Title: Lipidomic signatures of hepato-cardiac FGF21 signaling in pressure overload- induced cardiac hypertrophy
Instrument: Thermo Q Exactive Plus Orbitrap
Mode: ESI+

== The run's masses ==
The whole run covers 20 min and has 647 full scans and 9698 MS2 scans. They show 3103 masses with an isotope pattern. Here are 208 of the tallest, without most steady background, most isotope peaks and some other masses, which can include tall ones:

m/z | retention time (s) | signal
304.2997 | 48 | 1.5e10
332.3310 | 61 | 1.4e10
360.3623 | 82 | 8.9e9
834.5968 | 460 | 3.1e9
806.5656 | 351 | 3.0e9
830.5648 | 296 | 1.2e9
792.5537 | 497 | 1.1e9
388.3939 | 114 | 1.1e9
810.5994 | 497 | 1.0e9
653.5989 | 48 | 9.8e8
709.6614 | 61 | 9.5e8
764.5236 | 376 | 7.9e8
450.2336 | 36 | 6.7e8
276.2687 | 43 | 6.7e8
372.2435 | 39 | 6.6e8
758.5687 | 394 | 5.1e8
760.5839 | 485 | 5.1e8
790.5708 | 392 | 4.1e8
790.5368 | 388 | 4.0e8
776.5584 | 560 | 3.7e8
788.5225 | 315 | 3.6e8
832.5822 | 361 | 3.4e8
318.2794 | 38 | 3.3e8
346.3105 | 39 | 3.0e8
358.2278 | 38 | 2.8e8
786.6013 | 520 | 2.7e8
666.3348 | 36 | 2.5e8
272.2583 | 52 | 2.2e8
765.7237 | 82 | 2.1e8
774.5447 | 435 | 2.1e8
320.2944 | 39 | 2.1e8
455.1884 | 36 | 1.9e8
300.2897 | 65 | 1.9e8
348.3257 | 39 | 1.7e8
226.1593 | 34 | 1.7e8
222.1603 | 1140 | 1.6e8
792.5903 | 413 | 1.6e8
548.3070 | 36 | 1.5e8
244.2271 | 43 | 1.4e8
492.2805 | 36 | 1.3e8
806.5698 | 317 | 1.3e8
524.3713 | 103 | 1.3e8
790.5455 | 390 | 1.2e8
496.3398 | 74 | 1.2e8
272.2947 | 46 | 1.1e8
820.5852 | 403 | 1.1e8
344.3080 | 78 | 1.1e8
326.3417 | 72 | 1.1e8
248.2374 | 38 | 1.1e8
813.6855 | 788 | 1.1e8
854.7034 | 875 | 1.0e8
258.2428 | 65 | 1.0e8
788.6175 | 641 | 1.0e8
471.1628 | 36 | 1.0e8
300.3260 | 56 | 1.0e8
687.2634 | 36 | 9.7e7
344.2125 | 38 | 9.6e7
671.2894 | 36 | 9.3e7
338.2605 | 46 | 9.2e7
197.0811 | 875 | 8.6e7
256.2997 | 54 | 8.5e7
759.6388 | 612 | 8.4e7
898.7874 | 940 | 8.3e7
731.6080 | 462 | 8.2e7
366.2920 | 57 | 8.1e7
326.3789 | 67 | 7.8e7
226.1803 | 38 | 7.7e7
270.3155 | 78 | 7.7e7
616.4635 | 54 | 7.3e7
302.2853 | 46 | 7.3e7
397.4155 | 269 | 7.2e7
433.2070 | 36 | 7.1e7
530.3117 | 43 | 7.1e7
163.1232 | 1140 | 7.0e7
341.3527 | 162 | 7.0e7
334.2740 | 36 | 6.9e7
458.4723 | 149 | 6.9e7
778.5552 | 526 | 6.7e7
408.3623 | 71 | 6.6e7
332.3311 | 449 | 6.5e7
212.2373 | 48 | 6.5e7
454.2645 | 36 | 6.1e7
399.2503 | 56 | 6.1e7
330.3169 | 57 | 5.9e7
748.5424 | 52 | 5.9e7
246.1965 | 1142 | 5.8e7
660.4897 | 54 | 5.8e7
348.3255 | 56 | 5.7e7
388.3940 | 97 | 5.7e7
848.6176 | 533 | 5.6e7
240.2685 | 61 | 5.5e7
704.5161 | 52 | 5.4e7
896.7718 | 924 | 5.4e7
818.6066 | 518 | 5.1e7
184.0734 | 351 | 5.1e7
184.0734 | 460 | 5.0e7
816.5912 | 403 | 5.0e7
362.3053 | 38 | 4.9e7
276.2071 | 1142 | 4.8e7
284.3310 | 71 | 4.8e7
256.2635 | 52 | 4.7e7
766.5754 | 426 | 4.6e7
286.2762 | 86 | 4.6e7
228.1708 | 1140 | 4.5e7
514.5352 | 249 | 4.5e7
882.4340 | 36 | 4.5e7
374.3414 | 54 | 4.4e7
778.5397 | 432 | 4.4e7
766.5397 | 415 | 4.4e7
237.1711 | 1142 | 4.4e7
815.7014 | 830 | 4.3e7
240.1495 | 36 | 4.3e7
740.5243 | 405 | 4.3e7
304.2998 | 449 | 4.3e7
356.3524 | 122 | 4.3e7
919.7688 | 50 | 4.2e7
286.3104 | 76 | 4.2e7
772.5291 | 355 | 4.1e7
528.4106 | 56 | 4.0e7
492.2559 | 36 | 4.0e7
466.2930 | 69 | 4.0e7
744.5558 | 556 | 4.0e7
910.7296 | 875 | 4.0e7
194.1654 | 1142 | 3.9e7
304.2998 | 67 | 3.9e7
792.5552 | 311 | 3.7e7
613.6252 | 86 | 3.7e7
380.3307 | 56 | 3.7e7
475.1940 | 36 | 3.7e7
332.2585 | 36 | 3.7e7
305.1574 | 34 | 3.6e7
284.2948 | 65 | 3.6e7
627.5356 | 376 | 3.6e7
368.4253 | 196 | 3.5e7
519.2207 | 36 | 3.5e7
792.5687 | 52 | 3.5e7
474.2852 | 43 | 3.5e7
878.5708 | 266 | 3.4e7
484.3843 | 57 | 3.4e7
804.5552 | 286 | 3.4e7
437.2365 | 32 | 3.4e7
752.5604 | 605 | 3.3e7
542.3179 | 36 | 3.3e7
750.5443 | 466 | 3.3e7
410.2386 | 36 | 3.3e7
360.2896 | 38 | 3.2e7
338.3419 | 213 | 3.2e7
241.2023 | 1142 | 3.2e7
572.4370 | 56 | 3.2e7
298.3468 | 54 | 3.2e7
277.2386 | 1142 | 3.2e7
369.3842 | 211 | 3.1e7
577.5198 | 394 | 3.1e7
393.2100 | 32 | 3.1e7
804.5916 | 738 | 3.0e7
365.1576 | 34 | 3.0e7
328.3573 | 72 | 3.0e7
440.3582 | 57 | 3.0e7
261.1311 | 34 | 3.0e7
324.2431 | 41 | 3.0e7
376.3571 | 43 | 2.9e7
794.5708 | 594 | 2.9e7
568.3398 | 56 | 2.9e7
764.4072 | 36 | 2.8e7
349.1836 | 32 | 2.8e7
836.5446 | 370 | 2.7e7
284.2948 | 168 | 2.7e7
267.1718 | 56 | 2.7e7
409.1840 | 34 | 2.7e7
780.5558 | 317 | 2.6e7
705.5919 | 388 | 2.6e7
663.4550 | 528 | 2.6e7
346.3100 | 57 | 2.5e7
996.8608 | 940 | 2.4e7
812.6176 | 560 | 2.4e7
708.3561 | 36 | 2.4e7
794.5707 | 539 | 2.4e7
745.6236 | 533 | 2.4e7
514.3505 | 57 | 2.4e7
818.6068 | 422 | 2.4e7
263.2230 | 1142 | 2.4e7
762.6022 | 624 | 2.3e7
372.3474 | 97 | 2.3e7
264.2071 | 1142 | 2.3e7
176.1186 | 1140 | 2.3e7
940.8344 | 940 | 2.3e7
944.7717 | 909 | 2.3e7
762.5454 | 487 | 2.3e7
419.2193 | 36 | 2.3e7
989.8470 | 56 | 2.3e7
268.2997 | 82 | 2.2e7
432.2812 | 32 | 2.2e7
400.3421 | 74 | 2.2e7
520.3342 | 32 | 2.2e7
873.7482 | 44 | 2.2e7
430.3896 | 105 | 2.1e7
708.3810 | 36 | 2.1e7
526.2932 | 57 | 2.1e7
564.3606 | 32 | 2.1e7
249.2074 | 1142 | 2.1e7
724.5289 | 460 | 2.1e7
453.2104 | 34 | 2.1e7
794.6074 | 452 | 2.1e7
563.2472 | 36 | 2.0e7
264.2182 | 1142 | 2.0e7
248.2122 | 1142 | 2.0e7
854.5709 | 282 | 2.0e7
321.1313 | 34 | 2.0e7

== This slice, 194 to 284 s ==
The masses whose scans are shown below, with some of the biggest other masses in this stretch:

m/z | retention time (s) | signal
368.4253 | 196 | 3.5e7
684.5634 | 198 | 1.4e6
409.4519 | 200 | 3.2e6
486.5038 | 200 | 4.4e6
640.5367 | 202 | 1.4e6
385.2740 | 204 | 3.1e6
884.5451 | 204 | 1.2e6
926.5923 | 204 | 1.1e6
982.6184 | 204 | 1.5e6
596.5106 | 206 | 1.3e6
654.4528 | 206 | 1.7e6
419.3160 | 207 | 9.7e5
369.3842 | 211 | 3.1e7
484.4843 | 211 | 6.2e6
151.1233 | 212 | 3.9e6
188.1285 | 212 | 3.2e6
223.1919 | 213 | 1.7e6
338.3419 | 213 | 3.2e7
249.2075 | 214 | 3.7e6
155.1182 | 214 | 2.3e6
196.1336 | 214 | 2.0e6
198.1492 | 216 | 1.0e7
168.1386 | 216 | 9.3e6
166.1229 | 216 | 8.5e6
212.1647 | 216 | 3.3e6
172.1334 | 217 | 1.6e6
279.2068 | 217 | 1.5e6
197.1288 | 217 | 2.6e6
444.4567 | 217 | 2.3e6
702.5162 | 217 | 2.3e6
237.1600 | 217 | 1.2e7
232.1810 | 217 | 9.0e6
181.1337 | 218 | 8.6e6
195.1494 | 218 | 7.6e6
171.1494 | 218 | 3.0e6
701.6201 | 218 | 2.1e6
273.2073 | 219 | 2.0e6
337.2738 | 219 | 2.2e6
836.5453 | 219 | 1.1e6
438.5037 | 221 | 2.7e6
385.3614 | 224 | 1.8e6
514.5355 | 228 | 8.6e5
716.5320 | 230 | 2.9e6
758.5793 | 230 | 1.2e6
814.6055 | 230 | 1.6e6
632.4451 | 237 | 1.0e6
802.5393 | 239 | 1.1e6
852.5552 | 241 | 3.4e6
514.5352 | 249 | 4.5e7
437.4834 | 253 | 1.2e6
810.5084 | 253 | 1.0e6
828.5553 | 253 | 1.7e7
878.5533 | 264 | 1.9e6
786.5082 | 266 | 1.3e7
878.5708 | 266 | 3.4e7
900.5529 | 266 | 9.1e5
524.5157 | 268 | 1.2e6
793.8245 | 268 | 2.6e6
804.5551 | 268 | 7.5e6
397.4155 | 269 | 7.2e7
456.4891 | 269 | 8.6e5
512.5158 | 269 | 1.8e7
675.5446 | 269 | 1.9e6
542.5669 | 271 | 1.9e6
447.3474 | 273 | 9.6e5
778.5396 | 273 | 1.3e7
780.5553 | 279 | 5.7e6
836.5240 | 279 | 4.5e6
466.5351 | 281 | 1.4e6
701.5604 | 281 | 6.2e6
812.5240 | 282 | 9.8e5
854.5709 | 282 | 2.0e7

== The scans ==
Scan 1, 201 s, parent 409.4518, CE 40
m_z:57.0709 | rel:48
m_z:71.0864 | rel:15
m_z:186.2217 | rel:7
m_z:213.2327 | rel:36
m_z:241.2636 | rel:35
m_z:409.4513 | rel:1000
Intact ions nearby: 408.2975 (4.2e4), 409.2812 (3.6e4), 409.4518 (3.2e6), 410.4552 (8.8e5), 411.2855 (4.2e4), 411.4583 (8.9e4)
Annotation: C27H57N2+; most likely C27H56N2 as [M+H]+. No structure assigned. (p = 0.86). Class: Organonitrogen compounds.
Peak formulas, by exact mass: 409.4513 C27H57N2+ precursor; 213.2327 C13H29N2+; 186.2217 C12H28N+; 71.0864 C5H11+; 57.0709 C4H9+

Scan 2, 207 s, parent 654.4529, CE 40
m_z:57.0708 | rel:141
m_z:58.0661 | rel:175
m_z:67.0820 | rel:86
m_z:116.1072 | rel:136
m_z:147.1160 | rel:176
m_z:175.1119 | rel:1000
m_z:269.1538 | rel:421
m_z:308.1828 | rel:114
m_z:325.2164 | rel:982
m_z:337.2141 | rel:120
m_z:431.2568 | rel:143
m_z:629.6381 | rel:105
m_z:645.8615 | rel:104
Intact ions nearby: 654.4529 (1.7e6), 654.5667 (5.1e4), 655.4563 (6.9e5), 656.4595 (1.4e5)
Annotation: C43H60NO4+; most likely C43H56O4 as [M+NH4]+. No structure assigned. (p = 0.74).
Candidates for C43H56O4 [M+NH4]+, with the chance of each: CC(C)(C)c1ccc(O)c(Cc2cc(C(C)(C)C)cc(Cc3cc(C(C)(C)C)cc(Cc4cc(C(C)(C)C)ccc4O)c3O)c2O)c1 27%; CC(C)(C)c1cc(Cc2ccc(O)c(C(C)(C)C)c2)c(O)c(Cc2cc(C(C)(C)C)cc(Cc3ccc(O)c(C(C)(C)C)c3)c2O)c1 6%; CC(C)(C)c1cc(C(c2ccc(O)c(C(C)(C)C)c2)C(C)(c2ccc(O)c(C(C)(C)C)c2)c2ccc(O)c(C(C)(C)C)c2)ccc1O 4%; other 63%
Peak formulas, by exact mass: 325.2164 C22H29O2+; 269.1538 C18H21O2+; 175.1119 C12H15O+; 57.0708 C4H9+

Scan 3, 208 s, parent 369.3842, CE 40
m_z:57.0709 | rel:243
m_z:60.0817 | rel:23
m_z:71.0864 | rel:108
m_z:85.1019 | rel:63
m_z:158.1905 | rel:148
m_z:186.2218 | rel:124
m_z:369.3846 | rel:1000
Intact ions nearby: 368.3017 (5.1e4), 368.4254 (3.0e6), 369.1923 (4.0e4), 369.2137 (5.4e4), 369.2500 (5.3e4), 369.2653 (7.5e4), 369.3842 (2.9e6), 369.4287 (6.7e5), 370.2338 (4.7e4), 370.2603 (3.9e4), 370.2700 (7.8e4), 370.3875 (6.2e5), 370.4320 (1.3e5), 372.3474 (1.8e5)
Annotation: C23H49N2O+; most likely C23H48N2O as [M+H]+. No structure assigned. (p = 1.00).
Candidates for C23H48N2O [M+H]+, with the chance of each: 1-decyl-3-dodecylurea, CCCCCCCCCCCCNC(=O)NCCCCCCCCCC 48%; other 52%
Peak formulas, by exact mass: 369.3846 C23H49N2O+ precursor; 186.2218 C12H28N+; 158.1905 C10H24N+; 85.1019 C6H13+; 71.0864 C5H11+; 60.0817 C3H10N+; 57.0709 C4H9+

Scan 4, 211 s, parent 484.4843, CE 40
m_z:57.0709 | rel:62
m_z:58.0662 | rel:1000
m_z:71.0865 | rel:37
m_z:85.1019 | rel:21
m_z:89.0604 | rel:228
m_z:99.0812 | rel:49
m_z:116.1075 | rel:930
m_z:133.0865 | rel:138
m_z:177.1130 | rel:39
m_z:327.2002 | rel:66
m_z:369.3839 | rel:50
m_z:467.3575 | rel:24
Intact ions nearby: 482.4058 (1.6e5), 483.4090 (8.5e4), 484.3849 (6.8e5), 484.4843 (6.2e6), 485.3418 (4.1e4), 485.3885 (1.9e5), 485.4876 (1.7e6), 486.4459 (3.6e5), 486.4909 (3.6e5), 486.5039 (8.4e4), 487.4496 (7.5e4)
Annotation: Small ions: 89.0604 C4H9O2+, 58.0662 C3H8N+, 57.0709 C4H9+. Possible markers: 89.0604 (polyethylene glycol unit).

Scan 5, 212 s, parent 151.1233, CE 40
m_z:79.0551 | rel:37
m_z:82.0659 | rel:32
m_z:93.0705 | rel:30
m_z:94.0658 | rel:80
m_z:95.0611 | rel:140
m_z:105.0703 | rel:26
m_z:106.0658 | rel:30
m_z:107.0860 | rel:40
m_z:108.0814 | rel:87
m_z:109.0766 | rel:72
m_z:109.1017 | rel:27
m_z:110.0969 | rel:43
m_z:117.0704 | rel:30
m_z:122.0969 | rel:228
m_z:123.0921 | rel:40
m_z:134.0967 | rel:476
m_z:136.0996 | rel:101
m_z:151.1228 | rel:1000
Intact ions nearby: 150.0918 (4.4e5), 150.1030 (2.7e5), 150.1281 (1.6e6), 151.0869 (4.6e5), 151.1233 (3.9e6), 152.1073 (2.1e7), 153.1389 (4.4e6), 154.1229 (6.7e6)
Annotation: Ion formula C9H15N2+; adduct and structure open. (p = 0.99).
Peak formulas, by exact mass: 151.1228 C9H15N2+ precursor; 123.0921 C7H11N2+ (loss of C2H4); 110.0969 C7H12N+ (loss of C2H3N); 109.1017 C8H13+ (loss of CH2N2); 109.0766 C6H9N2+ (loss of C3H6); 108.0814 C7H10N+ (loss of C2H5N); 107.0860 C8H11+ (loss of CH4N2); 106.0658 C7H8N+ (loss of C2H7N); 105.0703 C8H9+ (loss of CH6N2); 95.0611 C5H7N2+ (loss of C4H8); 94.0658 C6H8N+ (loss of C3H7N); 93.0705 C7H9+ (loss of C2H6N2); 82.0659 C5H8N+ (loss of C4H7N); 79.0551 C6H7+ (loss of C3H8N2)

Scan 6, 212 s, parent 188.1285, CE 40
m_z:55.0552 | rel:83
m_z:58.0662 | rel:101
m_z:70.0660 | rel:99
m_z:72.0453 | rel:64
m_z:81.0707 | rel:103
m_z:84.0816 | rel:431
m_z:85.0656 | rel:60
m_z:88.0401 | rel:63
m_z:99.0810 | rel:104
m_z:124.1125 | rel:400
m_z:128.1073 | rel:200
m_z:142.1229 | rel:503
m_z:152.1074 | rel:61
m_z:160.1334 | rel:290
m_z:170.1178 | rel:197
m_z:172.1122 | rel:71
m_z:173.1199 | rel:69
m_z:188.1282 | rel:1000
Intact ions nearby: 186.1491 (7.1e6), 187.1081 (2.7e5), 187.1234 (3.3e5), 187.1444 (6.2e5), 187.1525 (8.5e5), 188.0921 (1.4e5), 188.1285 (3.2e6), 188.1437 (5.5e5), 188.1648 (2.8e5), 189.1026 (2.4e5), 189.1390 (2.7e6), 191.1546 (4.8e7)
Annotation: Ion formula C9H18NO3+; adduct and structure open. (p = 0.99).
Peak formulas, by exact mass: 188.1282 C9H18NO3+ precursor; 170.1178 C9H16NO2+ (loss of H2O); 160.1334 C8H18NO2+ (loss of CO); 152.1074 C9H14NO+ (loss of 2 H2O); 142.1229 C8H16NO+ (loss of CH2O2); 128.1073 C7H14NO+ (loss of C2H4O2); 124.1125 C8H14N+ (loss of CH2O2 + H2O); 99.0810 C6H11O+ (loss of C3H7NO2); 88.0401 C3H6NO2+; 85.0656 C5H9O+; 84.0816 C5H10N+; 81.0707 C6H9+; 72.0453 C3H6NO+; 70.0660 C4H8N+; 58.0662 C3H8N+; 55.0552 C4H7+

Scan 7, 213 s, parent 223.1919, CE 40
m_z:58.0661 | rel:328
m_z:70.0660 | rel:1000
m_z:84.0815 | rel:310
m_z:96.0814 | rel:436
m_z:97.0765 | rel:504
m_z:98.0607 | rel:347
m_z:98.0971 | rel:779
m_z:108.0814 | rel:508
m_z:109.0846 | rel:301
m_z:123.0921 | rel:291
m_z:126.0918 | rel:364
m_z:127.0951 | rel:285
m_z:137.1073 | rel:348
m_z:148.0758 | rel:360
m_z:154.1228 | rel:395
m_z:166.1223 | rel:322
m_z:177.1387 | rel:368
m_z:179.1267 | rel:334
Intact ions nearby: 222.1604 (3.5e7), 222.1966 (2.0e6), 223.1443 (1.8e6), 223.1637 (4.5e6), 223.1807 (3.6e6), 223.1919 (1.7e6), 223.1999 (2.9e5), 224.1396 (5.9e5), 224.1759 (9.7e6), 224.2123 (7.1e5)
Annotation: Ion formula C12H23N4+; adduct and structure open. Another ion of the same compound would help confirm this. (p = 0.95).
Peak formulas, by exact mass: 177.1387 C11H17N2+ (loss of CH6N2); 166.1223 C8H14N4+•; 137.1073 C8H13N2+ (loss of C4H10N2); 123.0921 C7H11N2+; 108.0814 C7H10N+; 98.0971 C6H12N+; 97.0765 C5H9N2+; 96.0814 C6H10N+; 84.0815 C5H10N+; 70.0660 C4H8N+; 58.0661 C3H8N+

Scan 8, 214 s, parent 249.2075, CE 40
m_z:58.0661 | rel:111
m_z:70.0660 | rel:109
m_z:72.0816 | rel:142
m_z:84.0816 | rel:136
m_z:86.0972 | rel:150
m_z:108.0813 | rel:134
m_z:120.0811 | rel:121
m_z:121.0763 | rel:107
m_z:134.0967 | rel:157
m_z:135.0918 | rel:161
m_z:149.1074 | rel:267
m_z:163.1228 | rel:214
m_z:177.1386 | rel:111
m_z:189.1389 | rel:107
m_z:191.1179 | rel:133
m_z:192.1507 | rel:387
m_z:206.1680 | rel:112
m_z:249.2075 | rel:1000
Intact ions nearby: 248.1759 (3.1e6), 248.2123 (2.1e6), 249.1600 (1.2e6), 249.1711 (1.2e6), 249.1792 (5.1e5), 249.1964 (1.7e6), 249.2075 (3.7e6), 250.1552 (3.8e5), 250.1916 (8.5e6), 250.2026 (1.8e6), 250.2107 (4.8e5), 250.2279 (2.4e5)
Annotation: Ion formula C14H25N4+; adduct and structure open. Another ion of the same compound would help confirm this. (p = 0.90).
Peak formulas, by exact mass: 249.2075 C14H25N4+ precursor; 192.1507 C11H18N3+ (loss of C3H7N); 189.1389 C12H17N2+ (loss of C2H8N2); 149.1074 C9H13N2+; 121.0763 C7H9N2+; 120.0811 C8H10N+; 108.0813 C7H10N+; 86.0972 C5H12N+; 84.0816 C5H10N+; 72.0816 C4H10N+; 70.0660 C4H8N+; 58.0661 C3H8N+

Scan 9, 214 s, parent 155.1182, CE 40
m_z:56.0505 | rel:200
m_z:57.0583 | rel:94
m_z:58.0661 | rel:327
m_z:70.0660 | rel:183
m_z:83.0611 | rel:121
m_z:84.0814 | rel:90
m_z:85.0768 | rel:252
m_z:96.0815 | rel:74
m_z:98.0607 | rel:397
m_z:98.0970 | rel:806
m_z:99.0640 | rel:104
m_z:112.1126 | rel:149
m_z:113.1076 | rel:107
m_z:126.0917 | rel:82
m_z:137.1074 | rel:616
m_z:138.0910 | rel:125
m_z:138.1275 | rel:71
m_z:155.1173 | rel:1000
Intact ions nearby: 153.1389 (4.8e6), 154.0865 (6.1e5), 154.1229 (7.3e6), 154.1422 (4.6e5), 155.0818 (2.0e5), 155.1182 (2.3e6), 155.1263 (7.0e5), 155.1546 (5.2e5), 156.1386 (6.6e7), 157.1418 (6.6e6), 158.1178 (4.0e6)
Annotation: Ion formula C8H15N2O+; adduct and structure open. (p = 0.99).
Peak formulas, by exact mass: 155.1173 C8H15N2O+ precursor; 137.1074 C8H13N2+ (loss of H2O); 126.0917 C7H12NO+ (loss of CH3N); 113.1076 C6H13N2+ (loss of C2H2O); 112.1126 C7H14N+ (loss of HNCO); 98.0970 C6H12N+ (loss of C2H3NO); 98.0607 C5H8NO+ (loss of C3H7N); 96.0815 C6H10N+ (loss of C2H5NO); 85.0768 C4H9N2+ (loss of C4H6O); 84.0814 C5H10N+ (loss of C3H5NO); 83.0611 C4H7N2+ (loss of C4H8O); 70.0660 C4H8N+ (loss of C4H7NO); 58.0661 C3H8N+ (loss of C5H7NO); 56.0505 C3H6N+ (loss of C5H9NO)

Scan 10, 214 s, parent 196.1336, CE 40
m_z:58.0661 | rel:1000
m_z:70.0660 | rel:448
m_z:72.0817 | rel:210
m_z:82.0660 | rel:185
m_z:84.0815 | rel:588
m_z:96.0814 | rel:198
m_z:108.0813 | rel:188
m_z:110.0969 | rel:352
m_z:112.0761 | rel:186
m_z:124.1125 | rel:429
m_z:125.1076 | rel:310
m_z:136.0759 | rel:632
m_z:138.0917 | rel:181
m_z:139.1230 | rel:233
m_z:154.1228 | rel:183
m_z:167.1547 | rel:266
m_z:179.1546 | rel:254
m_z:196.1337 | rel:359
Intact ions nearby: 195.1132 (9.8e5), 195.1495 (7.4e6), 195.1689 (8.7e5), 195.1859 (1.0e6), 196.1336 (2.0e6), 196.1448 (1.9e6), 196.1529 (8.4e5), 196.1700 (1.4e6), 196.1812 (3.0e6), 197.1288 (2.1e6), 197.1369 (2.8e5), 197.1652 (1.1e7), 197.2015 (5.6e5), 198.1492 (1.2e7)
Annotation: Ion formula C11H18NO2+; adduct and structure open. (p = 0.98).
Peak formulas, by exact mass: 196.1337 C11H18NO2+ precursor; 154.1228 C9H16NO+ (loss of C2H2O); 138.0917 C8H12NO+ (loss of C3H6O); 136.0759 C8H10NO+ (loss of C3H8O); 124.1125 C8H14N+ (loss of C3H4O2); 112.0761 C6H10NO+ (loss of C5H8O); 110.0969 C7H12N+ (loss of C4H6O2); 108.0813 C7H10N+ (loss of C4H8O2); 96.0814 C6H10N+; 84.0815 C5H10N+; 82.0660 C5H8N+; 72.0817 C4H10N+; 70.0660 C4H8N+; 58.0661 C3H8N+

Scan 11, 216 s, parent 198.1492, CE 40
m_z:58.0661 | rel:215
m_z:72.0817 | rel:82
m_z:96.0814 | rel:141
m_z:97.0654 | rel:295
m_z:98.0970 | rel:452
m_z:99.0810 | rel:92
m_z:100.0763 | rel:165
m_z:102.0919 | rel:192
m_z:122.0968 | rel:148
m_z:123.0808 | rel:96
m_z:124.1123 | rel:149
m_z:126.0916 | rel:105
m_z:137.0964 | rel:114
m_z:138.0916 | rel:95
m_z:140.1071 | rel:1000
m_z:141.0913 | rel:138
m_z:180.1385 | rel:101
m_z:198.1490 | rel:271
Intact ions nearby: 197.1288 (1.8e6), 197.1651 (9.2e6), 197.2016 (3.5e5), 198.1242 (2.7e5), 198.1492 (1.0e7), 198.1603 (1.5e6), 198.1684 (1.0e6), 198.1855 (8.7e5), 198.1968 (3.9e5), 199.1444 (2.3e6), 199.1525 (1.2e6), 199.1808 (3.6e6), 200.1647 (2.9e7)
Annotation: Ion formula C11H20NO2+; adduct and structure open. (p = 0.97).
Peak formulas, by exact mass: 198.1490 C11H20NO2+ precursor; 180.1385 C11H18NO+ (loss of H2O); 141.0913 C8H13O2+ (loss of C3H7N); 140.1071 C8H14NO+ (loss of C3H6O); 138.0916 C8H12NO+ (loss of C3H8O); 137.0964 C9H13O+ (loss of C2H7NO); 126.0916 C7H12NO+ (loss of C4H8O); 124.1123 C8H14N+ (loss of C3H6O2); 123.0808 C8H11O+ (loss of C3H9NO); 102.0919 C5H12NO+ (loss of C6H8O); 100.0763 C5H10NO+ (loss of C6H10O); 99.0810 C6H11O+ (loss of C5H9NO); 98.0970 C6H12N+; 97.0654 C6H9O+; 96.0814 C6H10N+; 72.0817 C4H10N+; 58.0661 C3H8N+

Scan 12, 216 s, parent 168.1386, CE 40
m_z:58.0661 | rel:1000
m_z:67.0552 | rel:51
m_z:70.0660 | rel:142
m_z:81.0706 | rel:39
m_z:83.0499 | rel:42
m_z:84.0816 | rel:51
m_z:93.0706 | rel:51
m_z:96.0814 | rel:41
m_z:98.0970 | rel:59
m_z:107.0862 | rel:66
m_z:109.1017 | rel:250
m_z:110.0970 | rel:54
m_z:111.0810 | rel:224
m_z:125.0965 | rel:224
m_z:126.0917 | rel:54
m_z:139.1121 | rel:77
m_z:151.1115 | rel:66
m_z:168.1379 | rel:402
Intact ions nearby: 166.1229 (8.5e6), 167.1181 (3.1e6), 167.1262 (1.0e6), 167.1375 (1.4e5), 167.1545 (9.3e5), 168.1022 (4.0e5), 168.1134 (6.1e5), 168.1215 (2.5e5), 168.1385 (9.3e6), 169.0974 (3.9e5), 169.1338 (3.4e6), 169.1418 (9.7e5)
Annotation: Ion formula C10H18NO+; adduct and structure open. (p = 0.99).
Peak formulas, by exact mass: 168.1379 C10H18NO+ precursor; 139.1121 C9H15O+ (loss of CH3N); 126.0917 C7H12NO+ (loss of C3H6); 125.0965 C8H13O+ (loss of C2H5N); 111.0810 C7H11O+ (loss of C3H7N); 110.0970 C7H12N+ (loss of C3H6O); 109.1017 C8H13+ (loss of C2H5NO); 107.0862 C8H11+ (loss of C2H7NO); 98.0970 C6H12N+ (loss of C4H6O); 96.0814 C6H10N+ (loss of C4H8O); 93.0706 C7H9+ (loss of C3H9NO); 84.0816 C5H10N+ (loss of C5H8O); 83.0499 C5H7O+ (loss of C5H11N); 70.0660 C4H8N+ (loss of C6H10O); 67.0552 C5H7+; 58.0661 C3H8N+

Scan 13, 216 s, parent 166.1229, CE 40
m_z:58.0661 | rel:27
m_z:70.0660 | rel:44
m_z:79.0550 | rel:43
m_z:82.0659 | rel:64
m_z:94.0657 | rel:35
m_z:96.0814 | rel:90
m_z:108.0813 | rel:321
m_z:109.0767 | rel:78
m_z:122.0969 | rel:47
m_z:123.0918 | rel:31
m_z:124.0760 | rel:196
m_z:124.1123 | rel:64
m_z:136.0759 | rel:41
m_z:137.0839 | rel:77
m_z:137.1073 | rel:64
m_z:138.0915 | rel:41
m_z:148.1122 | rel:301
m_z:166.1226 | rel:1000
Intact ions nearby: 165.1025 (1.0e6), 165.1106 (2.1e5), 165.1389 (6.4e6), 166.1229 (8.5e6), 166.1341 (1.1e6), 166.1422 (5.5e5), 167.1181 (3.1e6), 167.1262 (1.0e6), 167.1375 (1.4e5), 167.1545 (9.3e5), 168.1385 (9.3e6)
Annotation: Ion formula C10H16NO+; adduct and structure open. (p = 1.00).
Peak formulas, by exact mass: 166.1226 C10H16NO+ precursor; 148.1122 C10H14N+ (loss of H2O); 138.0915 C8H12NO+ (loss of C2H4); 137.0839 C8H11NO+•; 136.0759 C8H10NO+ (loss of C2H6); 124.1123 C8H14N+ (loss of C2H2O); 124.0760 C7H10NO+ (loss of C3H6); 108.0813 C7H10N+ (loss of C3H6O); 96.0814 C6H10N+ (loss of C4H6O); 94.0657 C6H8N+ (loss of C4H8O); 82.0659 C5H8N+ (loss of C5H8O); 79.0550 C6H7+ (loss of C4H9NO); 70.0660 C4H8N+ (loss of C6H8O); 58.0661 C3H8N+

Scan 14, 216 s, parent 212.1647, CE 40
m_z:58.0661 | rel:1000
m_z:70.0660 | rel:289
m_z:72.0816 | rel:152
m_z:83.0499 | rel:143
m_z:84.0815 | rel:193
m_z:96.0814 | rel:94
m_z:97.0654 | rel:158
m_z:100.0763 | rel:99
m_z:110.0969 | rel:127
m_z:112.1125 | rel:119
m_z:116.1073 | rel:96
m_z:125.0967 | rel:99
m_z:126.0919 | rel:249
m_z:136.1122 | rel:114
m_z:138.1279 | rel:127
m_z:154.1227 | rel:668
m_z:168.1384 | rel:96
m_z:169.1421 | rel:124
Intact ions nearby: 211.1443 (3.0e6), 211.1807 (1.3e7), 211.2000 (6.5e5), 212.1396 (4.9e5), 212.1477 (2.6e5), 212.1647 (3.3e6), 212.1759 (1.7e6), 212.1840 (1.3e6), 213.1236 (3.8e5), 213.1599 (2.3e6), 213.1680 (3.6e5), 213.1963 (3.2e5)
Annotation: Ion formula C12H22NO2+; adduct and structure open. (p = 0.96).
Peak formulas, by exact mass: 168.1384 C10H18NO+ (loss of C2H4O); 154.1227 C9H16NO+ (loss of C3H6O); 138.1279 C9H16N+ (loss of C3H6O2); 136.1122 C9H14N+ (loss of C3H8O2); 126.0919 C7H12NO+ (loss of C5H10O); 125.0967 C8H13O+ (loss of C4H9NO); 116.1073 C6H14NO+ (loss of C6H8O); 112.1125 C7H14N+; 110.0969 C7H12N+; 100.0763 C5H10NO+; 97.0654 C6H9O+; 96.0814 C6H10N+; 84.0815 C5H10N+; 83.0499 C5H7O+; 72.0816 C4H10N+; 70.0660 C4H8N+; 58.0661 C3H8N+

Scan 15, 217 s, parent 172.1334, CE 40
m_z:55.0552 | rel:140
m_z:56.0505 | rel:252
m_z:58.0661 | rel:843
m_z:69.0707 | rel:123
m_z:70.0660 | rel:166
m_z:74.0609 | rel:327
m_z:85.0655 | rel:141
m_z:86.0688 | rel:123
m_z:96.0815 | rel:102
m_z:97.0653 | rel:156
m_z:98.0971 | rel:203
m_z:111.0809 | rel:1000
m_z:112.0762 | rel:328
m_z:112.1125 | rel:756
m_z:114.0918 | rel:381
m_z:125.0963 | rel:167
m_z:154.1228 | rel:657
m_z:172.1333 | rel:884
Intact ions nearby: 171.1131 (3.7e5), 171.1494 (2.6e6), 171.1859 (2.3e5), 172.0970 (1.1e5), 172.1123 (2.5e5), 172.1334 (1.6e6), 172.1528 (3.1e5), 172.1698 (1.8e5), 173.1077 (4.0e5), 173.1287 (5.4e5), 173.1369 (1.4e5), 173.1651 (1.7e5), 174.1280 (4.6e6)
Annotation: Ion formula C9H18NO2+; adduct and structure open. (p = 0.96).
Peak formulas, by exact mass: 172.1333 C9H18NO2+ precursor; 154.1228 C9H16NO+ (loss of H2O); 125.0963 C8H13O+ (loss of CH5NO); 114.0918 C6H12NO+ (loss of C3H6O); 112.1125 C7H14N+ (loss of C2H4O2); 112.0762 C6H10NO+ (loss of C3H8O); 111.0809 C7H11O+ (loss of C2H7NO); 98.0971 C6H12N+ (loss of C3H6O2); 97.0653 C6H9O+ (loss of C3H9NO); 96.0815 C6H10N+ (loss of C3H8O2); 85.0655 C5H9O+ (loss of C4H9NO); 74.0609 C3H8NO+ (loss of C6H10O); 70.0660 C4H8N+; 69.0707 C5H9+; 58.0661 C3H8N+; 56.0505 C3H6N+; 55.0552 C4H7+

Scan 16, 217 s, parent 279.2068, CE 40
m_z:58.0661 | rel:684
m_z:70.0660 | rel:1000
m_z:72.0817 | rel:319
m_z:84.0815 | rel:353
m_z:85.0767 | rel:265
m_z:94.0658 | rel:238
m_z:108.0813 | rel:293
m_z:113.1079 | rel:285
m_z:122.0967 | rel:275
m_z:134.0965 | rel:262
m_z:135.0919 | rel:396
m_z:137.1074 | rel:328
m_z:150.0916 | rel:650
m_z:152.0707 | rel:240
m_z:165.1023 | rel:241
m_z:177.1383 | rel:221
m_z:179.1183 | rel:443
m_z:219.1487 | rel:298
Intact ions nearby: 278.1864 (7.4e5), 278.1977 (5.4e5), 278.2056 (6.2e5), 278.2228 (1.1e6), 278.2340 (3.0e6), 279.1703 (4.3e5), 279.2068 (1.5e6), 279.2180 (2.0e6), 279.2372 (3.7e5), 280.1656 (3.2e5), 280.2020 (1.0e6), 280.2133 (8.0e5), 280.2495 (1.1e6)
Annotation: Ranked ion formulas (unconfirmed): C16H27N2O2+, score 0.53. If right, neutral C16H26N2O2, [M+H]+. Under C16H27N2O2+: fragments: 179.1183 C10H15N2O+, 165.1023 C9H13N2O+, 152.0707 C8H10NO2+, 150.0916 C9H12NO+, 137.1074 C8H13N2+, 113.1079 C6H13N2+, 108.0813 C7H10N+, 94.0658 C6H8N+, 85.0767 C4H9N2+, 84.0815 C5H10N+, 72.0817 C4H10N+, 70.0660 C4H8N+, 58.0661 C3H8N+. The spectrum may be mixed.

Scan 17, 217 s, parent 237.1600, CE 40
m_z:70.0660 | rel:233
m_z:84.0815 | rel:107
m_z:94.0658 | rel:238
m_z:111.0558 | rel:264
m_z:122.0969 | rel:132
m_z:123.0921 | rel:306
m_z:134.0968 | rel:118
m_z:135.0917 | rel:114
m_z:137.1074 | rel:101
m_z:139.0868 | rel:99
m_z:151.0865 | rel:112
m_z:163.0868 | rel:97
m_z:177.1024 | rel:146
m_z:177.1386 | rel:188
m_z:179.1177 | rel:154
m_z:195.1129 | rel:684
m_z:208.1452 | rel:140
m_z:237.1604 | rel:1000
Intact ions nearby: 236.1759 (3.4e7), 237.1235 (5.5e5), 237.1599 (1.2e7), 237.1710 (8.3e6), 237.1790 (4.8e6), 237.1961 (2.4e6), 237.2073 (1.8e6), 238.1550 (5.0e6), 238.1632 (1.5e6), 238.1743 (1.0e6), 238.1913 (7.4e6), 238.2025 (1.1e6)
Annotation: Ion formula C13H21N2O2+; adduct and structure open. Another ion of the same compound would help confirm this. (p = 0.96).
Peak formulas, by exact mass: 237.1604 C13H21N2O2+ precursor; 195.1129 C10H15N2O2+ (loss of C3H6); 177.1024 C10H13N2O+ (loss of C3H8O); 163.0868 C9H11N2O+ (loss of C4H10O); 151.0865 C8H11N2O+ (loss of C5H10O); 139.0868 C7H11N2O+ (loss of C6H10O); 137.1074 C8H13N2+; 123.0921 C7H11N2+; 111.0558 C5H7N2O+; 94.0658 C6H8N+; 84.0815 C5H10N+; 70.0660 C4H8N+

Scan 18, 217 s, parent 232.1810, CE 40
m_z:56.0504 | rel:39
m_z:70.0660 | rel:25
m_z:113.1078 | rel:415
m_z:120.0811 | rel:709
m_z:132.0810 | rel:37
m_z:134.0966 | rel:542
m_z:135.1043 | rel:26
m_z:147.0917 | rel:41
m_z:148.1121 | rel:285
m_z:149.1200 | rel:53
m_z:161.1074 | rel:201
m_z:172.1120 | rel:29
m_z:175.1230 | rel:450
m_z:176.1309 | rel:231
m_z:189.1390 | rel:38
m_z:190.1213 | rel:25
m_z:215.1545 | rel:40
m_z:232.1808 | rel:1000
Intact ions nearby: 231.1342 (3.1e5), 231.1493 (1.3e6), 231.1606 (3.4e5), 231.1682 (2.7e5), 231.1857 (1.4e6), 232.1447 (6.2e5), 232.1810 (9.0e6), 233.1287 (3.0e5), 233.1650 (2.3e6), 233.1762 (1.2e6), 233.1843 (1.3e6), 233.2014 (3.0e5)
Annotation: Ion formula C14H22N3+; adduct and structure open. Another ion of the same compound would help confirm this. (p = 0.97).
Peak formulas, by exact mass: 232.1808 C14H22N3+ precursor; 215.1545 C14H19N2+ (loss of NH3); 189.1390 C12H17N2+ (loss of C2H5N); 176.1309 C11H16N2+•; 175.1230 C11H15N2+ (loss of C3H7N); 172.1120 C12H14N+ (loss of C2H8N2); 161.1074 C10H13N2+ (loss of C4H9N); 148.1121 C10H14N+ (loss of C4H8N2); 147.0917 C9H11N2+ (loss of C5H11N); 132.0810 C9H10N+; 120.0811 C8H10N+; 113.1078 C6H13N2+; 56.0504 C3H6N+

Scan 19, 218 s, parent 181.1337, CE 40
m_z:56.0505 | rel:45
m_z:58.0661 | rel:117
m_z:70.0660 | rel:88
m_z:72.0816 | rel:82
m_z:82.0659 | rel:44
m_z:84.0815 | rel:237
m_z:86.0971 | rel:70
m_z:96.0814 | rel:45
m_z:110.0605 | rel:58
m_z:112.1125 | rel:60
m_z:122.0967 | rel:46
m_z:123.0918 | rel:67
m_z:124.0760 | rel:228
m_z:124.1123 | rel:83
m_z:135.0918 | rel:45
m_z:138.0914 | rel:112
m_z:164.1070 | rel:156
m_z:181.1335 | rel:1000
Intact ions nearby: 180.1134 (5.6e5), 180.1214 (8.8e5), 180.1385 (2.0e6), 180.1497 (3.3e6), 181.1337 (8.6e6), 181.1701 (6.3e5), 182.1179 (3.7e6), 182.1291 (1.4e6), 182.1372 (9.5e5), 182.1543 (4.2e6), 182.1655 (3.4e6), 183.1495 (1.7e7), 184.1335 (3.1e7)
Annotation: Ion formula C10H17N2O+; adduct and structure open. (p = 0.99).
Peak formulas, by exact mass: 181.1335 C10H17N2O+ precursor; 164.1070 C10H14NO+ (loss of NH3); 138.0914 C8H12NO+ (loss of C2H5N); 124.1123 C8H14N+ (loss of C2H3NO); 124.0760 C7H10NO+ (loss of C3H7N); 123.0918 C7H11N2+ (loss of C3H6O); 112.1125 C7H14N+ (loss of C3H3NO); 110.0605 C6H8NO+ (loss of C4H9N); 96.0814 C6H10N+ (loss of C4H7NO); 86.0971 C5H12N+ (loss of C5H5NO); 84.0815 C5H10N+ (loss of C5H7NO); 82.0659 C5H8N+ (loss of C5H9NO); 72.0816 C4H10N+; 70.0660 C4H8N+; 58.0661 C3H8N+; 56.0505 C3H6N+

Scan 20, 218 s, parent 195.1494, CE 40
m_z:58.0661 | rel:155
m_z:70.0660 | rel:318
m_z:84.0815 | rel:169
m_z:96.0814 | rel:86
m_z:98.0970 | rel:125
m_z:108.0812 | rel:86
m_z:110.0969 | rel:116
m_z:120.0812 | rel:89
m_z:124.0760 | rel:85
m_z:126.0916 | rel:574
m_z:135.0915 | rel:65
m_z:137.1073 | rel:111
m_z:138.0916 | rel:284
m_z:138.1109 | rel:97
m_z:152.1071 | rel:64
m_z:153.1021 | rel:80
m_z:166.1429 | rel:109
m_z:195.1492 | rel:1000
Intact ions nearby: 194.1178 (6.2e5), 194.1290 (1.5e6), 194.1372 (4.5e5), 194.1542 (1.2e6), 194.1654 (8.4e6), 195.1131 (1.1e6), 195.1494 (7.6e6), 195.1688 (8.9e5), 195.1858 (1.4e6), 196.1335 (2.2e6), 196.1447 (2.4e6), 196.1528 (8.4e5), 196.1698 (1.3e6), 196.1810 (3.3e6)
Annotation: Ion formula C11H19N2O+; adduct and structure open. (p = 0.99).
Peak formulas, by exact mass: 195.1492 C11H19N2O+ precursor; 153.1021 C8H13N2O+ (loss of C3H6); 152.1071 C9H14NO+ (loss of C2H5N); 138.0916 C8H12NO+ (loss of C3H7N); 137.1073 C8H13N2+ (loss of C3H6O); 126.0916 C7H12NO+ (loss of C4H7N); 124.0760 C7H10NO+ (loss of C4H9N); 120.0812 C8H10N+ (loss of C3H9NO); 110.0969 C7H12N+ (loss of C4H7NO); 108.0812 C7H10N+ (loss of C4H9NO); 98.0970 C6H12N+ (loss of C5H7NO); 96.0814 C6H10N+ (loss of C5H9NO); 84.0815 C5H10N+; 70.0660 C4H8N+; 58.0661 C3H8N+

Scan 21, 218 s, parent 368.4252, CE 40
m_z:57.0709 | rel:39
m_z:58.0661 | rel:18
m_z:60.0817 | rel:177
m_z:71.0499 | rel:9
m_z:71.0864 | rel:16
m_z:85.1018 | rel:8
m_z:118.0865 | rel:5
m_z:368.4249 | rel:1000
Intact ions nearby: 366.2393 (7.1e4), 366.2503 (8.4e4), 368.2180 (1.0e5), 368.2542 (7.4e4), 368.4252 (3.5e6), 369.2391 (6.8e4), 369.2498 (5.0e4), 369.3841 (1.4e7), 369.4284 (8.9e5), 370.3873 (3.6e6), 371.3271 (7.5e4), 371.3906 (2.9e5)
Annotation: Ion formula C25H54N+; adduct and structure open. (p = 0.99).
Peak formulas, by exact mass: 368.4249 C25H54N+ precursor; 85.1018 C6H13+; 71.0864 C5H11+; 60.0817 C3H10N+; 58.0661 C3H8N+; 57.0709 C4H9+

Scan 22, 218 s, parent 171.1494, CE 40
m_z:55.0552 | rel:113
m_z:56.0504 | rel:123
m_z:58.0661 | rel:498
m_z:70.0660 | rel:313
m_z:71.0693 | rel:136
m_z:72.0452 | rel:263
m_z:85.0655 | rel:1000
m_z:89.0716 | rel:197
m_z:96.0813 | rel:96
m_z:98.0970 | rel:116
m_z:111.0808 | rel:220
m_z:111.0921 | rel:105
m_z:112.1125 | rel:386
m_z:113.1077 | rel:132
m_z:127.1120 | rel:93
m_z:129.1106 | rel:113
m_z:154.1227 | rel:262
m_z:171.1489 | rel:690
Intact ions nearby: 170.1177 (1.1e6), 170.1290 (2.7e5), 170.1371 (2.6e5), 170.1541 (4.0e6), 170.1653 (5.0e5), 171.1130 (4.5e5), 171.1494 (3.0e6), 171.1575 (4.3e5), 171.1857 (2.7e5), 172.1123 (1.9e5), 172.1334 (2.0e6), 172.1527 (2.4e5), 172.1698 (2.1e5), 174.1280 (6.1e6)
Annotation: C9H19N2O+; most likely C9H18N2O as [M+H]+. No structure assigned. (p = 0.77).
Peak formulas, by exact mass: 171.1489 C9H19N2O+ precursor; 154.1227 C9H16NO+ (loss of NH3); 127.1120 C8H15O+ (loss of CH4N2); 113.1077 C6H13N2+ (loss of C3H6O); 112.1125 C7H14N+ (loss of C2H5NO); 111.0921 C6H11N2+ (loss of C3H8O); 111.0808 C7H11O+ (loss of C2H8N2); 98.0970 C6H12N+ (loss of C3H7NO); 96.0813 C6H10N+ (loss of C3H9NO); 89.0716 C3H9N2O+ (loss of C6H10); 85.0655 C5H9O+ (loss of C4H10N2); 72.0452 C3H6NO+ (loss of C6H13N); 70.0660 C4H8N+; 58.0661 C3H8N+; 56.0504 C3H6N+; 55.0552 C4H7+

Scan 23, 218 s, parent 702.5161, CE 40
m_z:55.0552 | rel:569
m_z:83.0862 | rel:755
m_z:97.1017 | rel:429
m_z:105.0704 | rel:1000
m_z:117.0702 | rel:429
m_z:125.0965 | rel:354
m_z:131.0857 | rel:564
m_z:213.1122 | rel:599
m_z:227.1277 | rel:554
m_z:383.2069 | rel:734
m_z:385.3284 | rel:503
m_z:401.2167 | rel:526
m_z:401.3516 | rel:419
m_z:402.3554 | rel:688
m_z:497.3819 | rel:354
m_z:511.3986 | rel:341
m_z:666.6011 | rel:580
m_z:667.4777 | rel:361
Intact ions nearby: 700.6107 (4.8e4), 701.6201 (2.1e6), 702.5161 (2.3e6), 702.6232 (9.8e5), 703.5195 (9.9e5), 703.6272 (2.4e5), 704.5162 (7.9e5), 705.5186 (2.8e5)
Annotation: Small ions: 131.0857 C10H11+, 117.0702 C9H9+, 105.0704 C8H9+, 97.1017 C7H13+, 83.0862 C6H11+, 55.0552 C4H7+.

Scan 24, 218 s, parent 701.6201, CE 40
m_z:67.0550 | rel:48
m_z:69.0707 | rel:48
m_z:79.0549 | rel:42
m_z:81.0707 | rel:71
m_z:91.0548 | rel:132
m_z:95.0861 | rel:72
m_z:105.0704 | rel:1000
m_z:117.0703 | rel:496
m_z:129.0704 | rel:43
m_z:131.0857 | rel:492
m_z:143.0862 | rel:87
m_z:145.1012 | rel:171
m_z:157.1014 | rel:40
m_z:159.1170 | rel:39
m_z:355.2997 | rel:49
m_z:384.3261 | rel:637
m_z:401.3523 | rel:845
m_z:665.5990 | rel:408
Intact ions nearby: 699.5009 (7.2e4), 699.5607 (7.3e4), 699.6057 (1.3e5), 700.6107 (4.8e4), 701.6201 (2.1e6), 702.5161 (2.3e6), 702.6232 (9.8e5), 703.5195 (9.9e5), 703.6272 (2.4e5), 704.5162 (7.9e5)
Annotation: [M+H]+ of C44H80N2O4; a weak lead is CCCCCCC(O)CCCCCCCCCCC(=O)NCc1cccc(CNC(=O)CCCCCCCCCCC(O)CCCCCC)c1 or something close to it. (p = 0.51).
Peak formulas, by exact mass: 665.5990 C44H77N2O2+ (loss of 2 H2O); 355.2997 C25H39O+; 157.1014 C12H13+; 145.1012 C11H13+; 143.0862 C11H11+; 131.0857 C10H11+; 129.0704 C10H9+; 117.0703 C9H9+; 105.0704 C8H9+; 95.0861 C7H11+; 91.0548 C7H7+; 81.0707 C6H9+; 79.0549 C6H7+; 69.0707 C5H9+; 67.0550 C5H7+

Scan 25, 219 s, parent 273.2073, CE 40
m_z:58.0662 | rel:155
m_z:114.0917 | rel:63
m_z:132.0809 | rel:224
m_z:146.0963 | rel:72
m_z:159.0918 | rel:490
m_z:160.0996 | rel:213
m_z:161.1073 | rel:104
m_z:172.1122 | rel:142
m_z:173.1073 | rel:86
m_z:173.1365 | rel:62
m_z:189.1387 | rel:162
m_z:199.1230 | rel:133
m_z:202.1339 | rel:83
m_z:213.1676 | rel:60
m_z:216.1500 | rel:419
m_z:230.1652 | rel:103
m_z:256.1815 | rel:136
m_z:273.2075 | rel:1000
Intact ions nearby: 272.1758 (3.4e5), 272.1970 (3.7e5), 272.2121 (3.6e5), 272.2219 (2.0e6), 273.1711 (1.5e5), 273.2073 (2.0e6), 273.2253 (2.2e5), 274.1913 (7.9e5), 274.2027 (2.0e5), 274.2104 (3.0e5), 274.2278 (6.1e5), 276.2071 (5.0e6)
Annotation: Formula C16H24N4 ([M+H]+), rings plus double bonds: 7. No structure assigned.
Peak formulas, by exact mass: 273.2075 C16H25N4+ precursor; 256.1815 C16H22N3+ (loss of NH3); 230.1652 C14H20N3+ (loss of C2H5N); 216.1500 C13H18N3+ (loss of C3H7N); 202.1339 C12H16N3+ (loss of C4H9N); 199.1230 C13H15N2+ (loss of C3H10N2); 189.1387 C12H17N2+ (loss of C4H8N2); 173.1073 C11H13N2+; 172.1122 C12H14N+; 161.1073 C10H13N2+; 160.0996 C10H12N2+•; 159.0918 C10H11N2+; 146.0963 C10H12N+; 132.0809 C9H10N+; 58.0662 C3H8N+

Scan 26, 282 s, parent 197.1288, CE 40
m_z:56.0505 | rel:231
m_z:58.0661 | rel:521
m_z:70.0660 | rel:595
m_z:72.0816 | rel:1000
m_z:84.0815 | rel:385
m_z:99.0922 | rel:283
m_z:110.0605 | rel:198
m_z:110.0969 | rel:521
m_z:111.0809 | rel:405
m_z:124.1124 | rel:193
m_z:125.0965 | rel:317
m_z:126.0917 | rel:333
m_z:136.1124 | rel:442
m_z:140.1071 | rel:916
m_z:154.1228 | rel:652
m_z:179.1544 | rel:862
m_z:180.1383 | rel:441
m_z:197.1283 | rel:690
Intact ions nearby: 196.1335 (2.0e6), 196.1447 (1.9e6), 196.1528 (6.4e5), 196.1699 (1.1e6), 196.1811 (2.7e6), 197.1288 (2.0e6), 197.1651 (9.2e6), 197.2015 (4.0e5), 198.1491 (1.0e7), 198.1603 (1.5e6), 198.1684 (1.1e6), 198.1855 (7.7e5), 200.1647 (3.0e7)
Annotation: C10H17N2O2+; most likely C10H16N2O2 as [M+H]+. No structure assigned. (p = 0.72) The spectrum may be mixed.
Peak formulas, by exact mass: 197.1283 C10H17N2O2+ precursor; 154.1228 C9H16NO+ (loss of HNCO); 140.1071 C8H14NO+ (loss of C2H3NO); 136.1124 C9H14N+ (loss of CH3NO2); 126.0917 C7H12NO+ (loss of C3H5NO); 125.0965 C8H13O+ (loss of C2H4N2O); 124.1124 C8H14N+ (loss of C2H3NO2); 111.0809 C7H11O+ (loss of C3H6N2O); 110.0969 C7H12N+ (loss of C3H5NO2); 110.0605 C6H8NO+ (loss of C4H9NO); 99.0922 C5H11N2+ (loss of C5H6O2); 84.0815 C5H10N+; 72.0816 C4H10N+; 70.0660 C4H8N+; 58.0661 C3H8N+; 56.0505 C3H6N+

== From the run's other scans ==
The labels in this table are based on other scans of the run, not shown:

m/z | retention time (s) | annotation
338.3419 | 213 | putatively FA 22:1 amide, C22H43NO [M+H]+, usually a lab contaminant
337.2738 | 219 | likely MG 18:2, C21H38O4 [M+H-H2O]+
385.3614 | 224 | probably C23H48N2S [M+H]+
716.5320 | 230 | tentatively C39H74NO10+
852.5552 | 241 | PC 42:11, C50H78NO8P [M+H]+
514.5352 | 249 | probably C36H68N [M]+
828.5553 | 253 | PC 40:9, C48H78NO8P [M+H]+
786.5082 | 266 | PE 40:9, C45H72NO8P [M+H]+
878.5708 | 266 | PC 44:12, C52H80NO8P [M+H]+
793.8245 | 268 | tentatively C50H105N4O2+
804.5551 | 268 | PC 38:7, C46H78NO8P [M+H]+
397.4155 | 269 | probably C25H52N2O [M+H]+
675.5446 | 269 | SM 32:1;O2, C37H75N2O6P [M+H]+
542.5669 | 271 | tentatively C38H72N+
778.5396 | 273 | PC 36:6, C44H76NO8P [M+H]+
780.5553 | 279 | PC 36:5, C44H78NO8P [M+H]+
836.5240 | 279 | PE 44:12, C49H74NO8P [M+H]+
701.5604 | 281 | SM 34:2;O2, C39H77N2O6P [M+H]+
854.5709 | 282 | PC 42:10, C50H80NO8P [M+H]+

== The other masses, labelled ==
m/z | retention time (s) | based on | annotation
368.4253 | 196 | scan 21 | C25H54N+
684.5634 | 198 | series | likely an ethoxylated polymer, in a series 44.026 Da apart in neutral mass
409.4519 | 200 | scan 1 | probably C27H56N2 [M+H]+
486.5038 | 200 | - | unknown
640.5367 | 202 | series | likely an ethoxylated polymer, in a series 44.026 Da apart in neutral mass
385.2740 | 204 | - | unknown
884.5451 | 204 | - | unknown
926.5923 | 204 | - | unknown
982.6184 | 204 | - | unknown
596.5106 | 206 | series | likely an ethoxylated polymer, in a series 44.026 Da apart in neutral mass
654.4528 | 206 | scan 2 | probably C43H56O4 [M+NH4]+
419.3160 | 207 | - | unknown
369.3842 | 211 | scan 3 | probably C23H48N2O [M+H]+
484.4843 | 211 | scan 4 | unknown
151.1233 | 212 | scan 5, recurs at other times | C9H15N2+ (perhaps background, or a peak's tail)
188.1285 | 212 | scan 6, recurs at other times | C9H18NO3+ (perhaps background, or a peak's tail)
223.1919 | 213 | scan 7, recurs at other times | probably C12H23N4+ (perhaps background, or a peak's tail)
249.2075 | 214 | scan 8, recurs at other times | probably C14H25N4+ (perhaps background, or a peak's tail)
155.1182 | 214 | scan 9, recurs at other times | C8H15N2O+ (perhaps background, or a peak's tail)
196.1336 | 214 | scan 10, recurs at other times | C11H18NO2+ (perhaps background, or a peak's tail)
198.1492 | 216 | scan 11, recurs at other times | C11H20NO2+ (perhaps background, or a peak's tail)
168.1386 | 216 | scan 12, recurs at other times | C10H18NO+ (perhaps background, or a peak's tail)
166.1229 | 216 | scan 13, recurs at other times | C10H16NO+ (perhaps background, or a peak's tail)
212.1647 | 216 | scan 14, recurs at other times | C12H22NO2+ (perhaps background, or a peak's tail)
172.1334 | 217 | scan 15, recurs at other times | C9H18NO2+ (perhaps background, or a peak's tail)
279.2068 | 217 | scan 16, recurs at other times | unknown (perhaps background, or a peak's tail)
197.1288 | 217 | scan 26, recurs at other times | probably C10H16N2O2 [M+H]+ (the spectrum may be mixed) (perhaps background, or a peak's tail)
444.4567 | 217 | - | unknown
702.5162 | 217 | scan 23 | unknown
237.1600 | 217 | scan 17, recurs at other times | probably C13H21N2O2+ (perhaps background, or a peak's tail)
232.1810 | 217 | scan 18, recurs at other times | probably C14H22N3+ (perhaps background, or a peak's tail)
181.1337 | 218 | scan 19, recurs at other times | C10H17N2O+ (perhaps background, or a peak's tail)
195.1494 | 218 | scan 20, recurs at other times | C11H19N2O+ (perhaps background, or a peak's tail)
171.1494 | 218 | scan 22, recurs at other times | probably C9H18N2O [M+H]+ (perhaps background, or a peak's tail)
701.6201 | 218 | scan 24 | tentatively CCCCCCC(O)CCCCCCCCCCC(=O)NCc1cccc(CNC(=O)CCCCCCCCCCC(O)CCCCCC)c1 or an isomer, C44H80N2O4 [M+H]+, usually a lab contaminant
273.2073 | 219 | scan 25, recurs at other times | probably C16H24N4 [M+H]+ (perhaps background, or a peak's tail)
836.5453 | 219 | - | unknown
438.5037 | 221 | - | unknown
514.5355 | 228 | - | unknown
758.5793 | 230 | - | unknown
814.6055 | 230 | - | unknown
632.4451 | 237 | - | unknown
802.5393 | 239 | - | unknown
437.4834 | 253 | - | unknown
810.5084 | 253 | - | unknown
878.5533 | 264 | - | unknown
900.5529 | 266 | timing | probably [M+Na]+ of the molecule that gives 878.5708 (PC 44:12)
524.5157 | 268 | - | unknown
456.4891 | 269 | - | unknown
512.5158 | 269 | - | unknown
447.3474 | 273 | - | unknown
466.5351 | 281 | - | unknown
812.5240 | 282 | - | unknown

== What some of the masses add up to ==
- At 266 s, 2 masses probably come from one molecule, PC 44:12 (C52H80NO8P): 878.5708 [M+H]+ and 900.5529 [M+Na]+.